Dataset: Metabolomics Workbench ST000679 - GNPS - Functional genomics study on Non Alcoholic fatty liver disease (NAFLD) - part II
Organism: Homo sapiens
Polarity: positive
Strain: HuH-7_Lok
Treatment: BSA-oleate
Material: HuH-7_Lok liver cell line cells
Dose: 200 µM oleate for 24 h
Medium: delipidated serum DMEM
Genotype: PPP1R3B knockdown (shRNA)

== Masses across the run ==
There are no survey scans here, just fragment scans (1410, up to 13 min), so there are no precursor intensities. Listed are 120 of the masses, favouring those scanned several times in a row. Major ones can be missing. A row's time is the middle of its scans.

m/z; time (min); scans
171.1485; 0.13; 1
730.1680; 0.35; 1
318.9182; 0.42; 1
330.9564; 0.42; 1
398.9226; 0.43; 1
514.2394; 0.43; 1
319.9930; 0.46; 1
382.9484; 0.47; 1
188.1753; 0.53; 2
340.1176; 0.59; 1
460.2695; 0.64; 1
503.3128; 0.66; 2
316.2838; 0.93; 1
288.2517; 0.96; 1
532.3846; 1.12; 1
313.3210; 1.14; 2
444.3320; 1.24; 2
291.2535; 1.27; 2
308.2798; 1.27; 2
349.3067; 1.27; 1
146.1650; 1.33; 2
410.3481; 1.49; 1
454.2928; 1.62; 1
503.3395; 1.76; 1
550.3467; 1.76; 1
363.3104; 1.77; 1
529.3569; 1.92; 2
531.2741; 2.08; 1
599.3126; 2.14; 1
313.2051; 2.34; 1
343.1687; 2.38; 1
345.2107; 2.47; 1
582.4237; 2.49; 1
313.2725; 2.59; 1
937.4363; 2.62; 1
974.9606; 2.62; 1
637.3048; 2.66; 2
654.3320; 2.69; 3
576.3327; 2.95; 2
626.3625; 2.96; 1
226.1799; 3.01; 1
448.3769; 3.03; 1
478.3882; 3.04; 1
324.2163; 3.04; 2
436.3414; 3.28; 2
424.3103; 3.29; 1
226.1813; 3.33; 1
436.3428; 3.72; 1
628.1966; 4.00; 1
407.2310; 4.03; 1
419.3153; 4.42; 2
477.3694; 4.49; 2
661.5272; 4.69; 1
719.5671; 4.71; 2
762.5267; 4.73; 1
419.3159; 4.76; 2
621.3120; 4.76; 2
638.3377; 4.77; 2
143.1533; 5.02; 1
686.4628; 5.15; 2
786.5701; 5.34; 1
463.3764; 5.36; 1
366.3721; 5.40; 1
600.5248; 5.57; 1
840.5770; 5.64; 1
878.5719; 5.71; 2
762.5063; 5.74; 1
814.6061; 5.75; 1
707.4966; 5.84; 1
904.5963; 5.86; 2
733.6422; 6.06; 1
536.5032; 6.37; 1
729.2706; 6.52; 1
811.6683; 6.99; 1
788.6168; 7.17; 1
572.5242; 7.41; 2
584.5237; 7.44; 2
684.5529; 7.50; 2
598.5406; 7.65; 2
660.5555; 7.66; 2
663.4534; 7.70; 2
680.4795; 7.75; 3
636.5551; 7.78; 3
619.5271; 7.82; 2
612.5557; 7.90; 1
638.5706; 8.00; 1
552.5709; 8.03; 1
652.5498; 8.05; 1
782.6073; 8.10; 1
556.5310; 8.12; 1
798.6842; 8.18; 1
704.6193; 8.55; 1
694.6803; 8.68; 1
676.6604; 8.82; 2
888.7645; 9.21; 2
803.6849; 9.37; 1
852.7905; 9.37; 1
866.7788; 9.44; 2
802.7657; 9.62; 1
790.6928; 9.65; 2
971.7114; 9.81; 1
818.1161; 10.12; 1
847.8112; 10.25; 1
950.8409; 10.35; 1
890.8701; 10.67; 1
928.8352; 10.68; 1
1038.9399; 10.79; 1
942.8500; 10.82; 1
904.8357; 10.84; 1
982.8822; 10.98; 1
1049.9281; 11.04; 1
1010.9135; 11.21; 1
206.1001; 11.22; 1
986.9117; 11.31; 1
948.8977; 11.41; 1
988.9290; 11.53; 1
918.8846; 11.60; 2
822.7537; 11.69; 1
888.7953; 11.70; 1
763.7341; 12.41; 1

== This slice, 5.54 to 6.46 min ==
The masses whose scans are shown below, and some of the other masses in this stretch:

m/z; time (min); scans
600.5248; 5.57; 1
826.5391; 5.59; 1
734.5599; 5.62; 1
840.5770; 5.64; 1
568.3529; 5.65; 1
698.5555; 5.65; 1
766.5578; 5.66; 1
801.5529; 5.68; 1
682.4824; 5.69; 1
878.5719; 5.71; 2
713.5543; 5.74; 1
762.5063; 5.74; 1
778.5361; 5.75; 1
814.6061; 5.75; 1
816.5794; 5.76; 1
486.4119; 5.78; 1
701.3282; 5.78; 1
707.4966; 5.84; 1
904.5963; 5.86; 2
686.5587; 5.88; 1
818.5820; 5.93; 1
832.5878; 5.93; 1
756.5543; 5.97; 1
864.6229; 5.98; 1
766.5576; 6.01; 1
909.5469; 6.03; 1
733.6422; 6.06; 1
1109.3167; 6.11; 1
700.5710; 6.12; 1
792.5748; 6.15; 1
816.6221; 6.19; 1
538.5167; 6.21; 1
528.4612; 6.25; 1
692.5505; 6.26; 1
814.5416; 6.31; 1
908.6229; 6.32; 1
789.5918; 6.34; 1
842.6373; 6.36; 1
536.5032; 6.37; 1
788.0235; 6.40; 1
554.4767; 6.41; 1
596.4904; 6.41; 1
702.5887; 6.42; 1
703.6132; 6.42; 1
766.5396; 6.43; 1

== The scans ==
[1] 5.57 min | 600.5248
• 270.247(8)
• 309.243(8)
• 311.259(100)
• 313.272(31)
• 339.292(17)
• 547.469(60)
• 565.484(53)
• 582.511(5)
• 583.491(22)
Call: Best ion formula, uncertain: C35H70NO6+.
Assigned peaks:
  583.491 C35H67O6+
  582.511 C35H68NO5+
  565.484 C35H65O5+
  547.469 C35H63O4+
  313.272 C19H37O3+
  311.259 C19H35O3+
  309.243 C19H33O3+

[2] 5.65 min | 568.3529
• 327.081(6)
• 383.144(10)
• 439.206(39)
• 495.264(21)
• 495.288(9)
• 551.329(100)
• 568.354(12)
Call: C34H51NO4P+; most likely C34H47O4P as [M+NH4]+. No structure assigned. Confidence 0.90.
Structure candidates for C34H47O4P [M+NH4]+, most likely first:
  bis(2,4-ditert-butylphenyl) phenyl phosphate, CC(C)(C)c1ccc(OP(=O)(Oc2ccccc2)Oc2ccc(C(C)(C)C)cc2C(C)(C)C)c(C(C)(C)C)c1, p=0.22
  CC(C)(C)c1ccc(OP(=O)(Oc2ccc(C(C)(C)C)cc2)Oc2ccc(C(C)(C)C)cc2C(C)(C)C)cc1 (in silico), p=0.12
  other, p=0.66
Assigned peaks:
  568.354 C34H51NO4P+ precursor
  551.329 C34H48O4P+
  495.264 C30H40O4P+

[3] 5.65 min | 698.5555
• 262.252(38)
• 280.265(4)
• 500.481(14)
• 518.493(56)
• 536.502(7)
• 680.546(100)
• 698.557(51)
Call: Tentatively the lipid HexCer 34:2;O2 (C40H75NO8, [M+H]+). Confidence 0.52.
Assigned peaks:
  698.557 C40H76NO8+ precursor
  680.546 C40H74NO7+
  536.502 C34H66NO3+
  518.493 C34H64NO2+
  500.481 C34H62NO+
  262.252 C18H32N+

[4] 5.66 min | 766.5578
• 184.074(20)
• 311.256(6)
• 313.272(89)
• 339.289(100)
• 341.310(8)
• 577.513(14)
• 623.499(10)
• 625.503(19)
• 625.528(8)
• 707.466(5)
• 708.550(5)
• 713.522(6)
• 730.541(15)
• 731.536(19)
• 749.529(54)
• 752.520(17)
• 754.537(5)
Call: Best ion formula, uncertain: C40H81NO10P+. This scan alone may not settle the call. Confidence 0.88.
Assigned peaks:
  749.529 C40H78O10P+
  730.541 C40H77NO8P+
  708.550 C38H79NO8P+
  625.528 C38H74O4P+
  625.503 C37H69O7+
  623.499 C34H72O7P+
  339.289 C21H39O3+
  313.272 C19H37O3+
  311.256 C19H35O3+
  184.074 C5H15NO4P+

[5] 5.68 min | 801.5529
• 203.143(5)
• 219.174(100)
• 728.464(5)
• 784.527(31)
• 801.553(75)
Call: [M+NH4]+ of C48H69N3O6; best candidate, uncertain: Irganox 3114, CC(C)(C)c1cc(Cn2c(=O)n(Cc3cc(C(C)(C)C)c(O)c(C(C)(C)C)c3)c(=O)n(Cc3cc(C(C)(C)C)c(O)c(C(C)(C)C)c3)c2=O)cc(C(C)(C)C)c1O. Confidence 0.66. Class: Benzene and substituted derivatives.
Structure candidates for C48H69N3O6 [M+NH4]+, most likely first:
  Irganox 3114, CC(C)(C)c1cc(Cn2c(=O)n(Cc3cc(C(C)(C)C)c(O)c(C(C)(C)C)c3)c(=O)n(Cc3cc(C(C)(C)C)c(O)c(C(C)(C)C)c3)c2=O)cc(C(C)(C)C)c1O, p=0.66
  other, p=0.34
Assigned peaks:
  801.553 C48H73N4O6+ precursor
  784.527 C48H70N3O6+
  728.464 C44H62N3O6+
  219.174 C15H23O+
  203.143 C14H19O+

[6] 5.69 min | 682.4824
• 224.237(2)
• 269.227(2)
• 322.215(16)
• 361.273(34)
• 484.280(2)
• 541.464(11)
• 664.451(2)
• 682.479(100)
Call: Best ion formula, uncertain: C38H69NO7P+.
Assigned peaks:
  682.479 C38H69NO7P+ precursor
  541.464 C36H61O3+
  484.280 C25H43NO6P+
  361.273 C23H37O3+
  269.227 C20H29+
  224.237 C15H30N+

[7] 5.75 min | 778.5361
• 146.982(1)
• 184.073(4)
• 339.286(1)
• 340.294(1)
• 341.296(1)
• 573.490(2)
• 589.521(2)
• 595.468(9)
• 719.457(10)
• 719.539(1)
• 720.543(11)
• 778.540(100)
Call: Best ion formula, uncertain: C44H77NO8P+.

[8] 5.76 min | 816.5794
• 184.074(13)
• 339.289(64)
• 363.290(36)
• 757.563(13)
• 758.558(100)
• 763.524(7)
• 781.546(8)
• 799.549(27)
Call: The ion is C44H83NO10P+. Confidence 0.98.
Assigned peaks:
  799.549 C44H80O10P+
  763.524 C44H76O8P+
  757.563 C42H80NO8P+•
  363.290 C23H39O3+
  339.289 C21H39O3+
  184.074 C5H15NO4P+

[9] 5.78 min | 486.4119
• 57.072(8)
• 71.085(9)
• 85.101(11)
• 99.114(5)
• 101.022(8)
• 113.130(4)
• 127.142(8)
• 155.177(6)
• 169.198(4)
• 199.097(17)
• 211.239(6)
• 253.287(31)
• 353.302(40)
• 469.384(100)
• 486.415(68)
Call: Mass differences fit NH3 to 469.384. By mass alone: 85.101 C6H13+, 71.085 C5H11+. No formula scored well. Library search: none.

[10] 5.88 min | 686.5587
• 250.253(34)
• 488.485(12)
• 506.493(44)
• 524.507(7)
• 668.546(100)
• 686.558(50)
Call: Tentatively the lipid HexCer 33:1;O2 (C39H75NO8, [M+H]+). Confidence 0.57.
Assigned peaks:
  686.558 C39H76NO8+ precursor
  668.546 C39H74NO7+
  524.507 C33H66NO3+
  506.493 C33H64NO2+
  488.485 C33H62NO+
  250.253 C17H32N+

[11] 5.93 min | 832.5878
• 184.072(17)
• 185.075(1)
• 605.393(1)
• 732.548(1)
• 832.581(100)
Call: Probably PC 40:7, C48H82NO8P, as [M+H]+. Confidence 0.83.
Assigned peaks:
  832.581 C48H83NO8P+ precursor
  605.393 C35H58O6P+
  184.072 C5H15NO4P+

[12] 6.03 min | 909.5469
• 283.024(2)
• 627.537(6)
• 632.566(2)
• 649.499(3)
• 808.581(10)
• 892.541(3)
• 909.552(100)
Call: Best ion formula, uncertain: C47H83NaO13P+. Confidence 0.81.
Assigned peaks:
  909.552 C47H83NaO13P+ precursor
  892.541 C47H82NaO12P+•
  627.537 C41H71O4+

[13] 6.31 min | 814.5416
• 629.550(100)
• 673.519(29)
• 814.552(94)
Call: The ion is C47H77NO8P+. This scan alone may not settle the call. Confidence 0.90.
Assigned peaks:
  673.519 C45H69O4+
  629.550 C41H73O4+

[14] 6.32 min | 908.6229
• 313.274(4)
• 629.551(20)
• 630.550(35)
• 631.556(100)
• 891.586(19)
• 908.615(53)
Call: C47H91NO13P+; most likely C47H87O13P as [M+NH4]+. No structure assigned. Confidence 0.73.
Assigned peaks:
  908.615 C47H91NO13P+ precursor
  629.551 C41H73O4+
  313.274 C19H37O3+

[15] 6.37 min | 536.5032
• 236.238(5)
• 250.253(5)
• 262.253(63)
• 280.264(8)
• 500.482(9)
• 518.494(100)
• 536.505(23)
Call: C34H66NO3+; most likely C34H65NO3 as [M+H]+. No structure assigned. Confidence 1.00.
Assigned peaks:
  536.505 C34H66NO3+ precursor
  518.494 C34H64NO2+
  500.482 C34H62NO+
  280.264 C18H34NO+
  262.253 C18H32N+
  250.253 C17H32N+
  236.238 C16H30N+

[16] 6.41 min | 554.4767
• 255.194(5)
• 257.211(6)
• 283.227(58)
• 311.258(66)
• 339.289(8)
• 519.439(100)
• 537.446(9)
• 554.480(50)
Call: The fragments point to diacylglycerol: DG 14:1_16:1, C33H60O5, [M+NH4]+.
Assigned peaks:
  554.480 C33H64NO5+ precursor
  519.439 C33H59O4+
  339.289 C21H39O3+
  311.258 C19H35O3+
  283.227 C17H31O3+
  257.211 C15H29O3+
  255.194 C15H27O3+

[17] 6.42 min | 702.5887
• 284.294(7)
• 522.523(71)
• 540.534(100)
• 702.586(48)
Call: C40H79NO8, [M+H]+: HexCer 34:0;O2 or an isomer (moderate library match).
Assigned peaks:
  702.586 C40H80NO8+ precursor
  540.534 C34H70NO3+
  522.523 C34H68NO2+
  284.294 C18H38NO+

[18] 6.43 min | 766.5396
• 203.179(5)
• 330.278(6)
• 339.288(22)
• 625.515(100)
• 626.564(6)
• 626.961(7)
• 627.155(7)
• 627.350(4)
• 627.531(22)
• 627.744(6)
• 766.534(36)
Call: [M+H]+ of PE 38:5, C43H76NO8P (rule-based lipid annotation).
Assigned peaks:
  766.534 C43H77NO8P+ precursor
  627.531 C41H71O4+
  339.288 C21H39O3+
  330.278 C22H36NO+
  203.179 C15H23+

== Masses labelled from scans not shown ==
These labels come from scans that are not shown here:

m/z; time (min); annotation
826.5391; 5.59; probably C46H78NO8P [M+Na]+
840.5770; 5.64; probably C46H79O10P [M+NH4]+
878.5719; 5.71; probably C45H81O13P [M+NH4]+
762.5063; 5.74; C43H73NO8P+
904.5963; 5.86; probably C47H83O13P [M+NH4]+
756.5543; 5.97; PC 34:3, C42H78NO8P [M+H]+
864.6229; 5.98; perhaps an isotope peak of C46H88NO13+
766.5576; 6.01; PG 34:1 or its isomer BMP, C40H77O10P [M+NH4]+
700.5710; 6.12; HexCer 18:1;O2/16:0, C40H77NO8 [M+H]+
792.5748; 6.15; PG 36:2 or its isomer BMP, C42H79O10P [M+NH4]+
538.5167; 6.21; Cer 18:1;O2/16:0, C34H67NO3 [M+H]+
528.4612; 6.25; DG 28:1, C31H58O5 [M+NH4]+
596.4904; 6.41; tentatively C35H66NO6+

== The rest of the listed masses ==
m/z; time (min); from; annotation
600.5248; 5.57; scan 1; tentatively C35H70NO6+
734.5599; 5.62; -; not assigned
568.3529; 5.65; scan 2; probably C34H47O4P [M+NH4]+
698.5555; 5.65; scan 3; tentatively HexCer 34:2;O2, C40H75NO8 [M+H]+
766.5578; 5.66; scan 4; tentatively C40H81NO10P+
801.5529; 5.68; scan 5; tentatively Irganox 3114, C48H69N3O6 [M+NH4]+, usually a lab contaminant
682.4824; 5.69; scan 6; tentatively C38H69NO7P+
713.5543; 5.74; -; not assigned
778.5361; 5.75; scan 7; tentatively C44H77NO8P+
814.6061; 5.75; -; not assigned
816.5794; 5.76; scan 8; C44H83NO10P+
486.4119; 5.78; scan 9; not assigned
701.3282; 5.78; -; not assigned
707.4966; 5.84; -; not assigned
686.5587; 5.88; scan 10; tentatively HexCer 33:1;O2, C39H75NO8 [M+H]+
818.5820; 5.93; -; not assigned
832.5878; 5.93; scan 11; likely PC 40:7, C48H82NO8P [M+H]+
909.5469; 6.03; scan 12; tentatively C47H83NaO13P+
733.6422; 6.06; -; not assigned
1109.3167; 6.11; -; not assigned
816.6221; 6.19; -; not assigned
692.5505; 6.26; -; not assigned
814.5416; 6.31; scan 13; probably C47H77NO8P+
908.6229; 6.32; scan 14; probably C47H87O13P [M+NH4]+
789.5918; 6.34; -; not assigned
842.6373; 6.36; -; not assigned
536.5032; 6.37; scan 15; probably C34H65NO3 [M+H]+
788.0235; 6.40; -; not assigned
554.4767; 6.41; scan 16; DG 14:1_16:1, C33H60O5 [M+NH4]+
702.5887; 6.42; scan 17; tentatively HexCer 34:0;O2 or an isomer, C40H79NO8 [M+H]+
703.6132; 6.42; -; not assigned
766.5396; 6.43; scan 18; PE 38:5, C43H76NO8P [M+H]+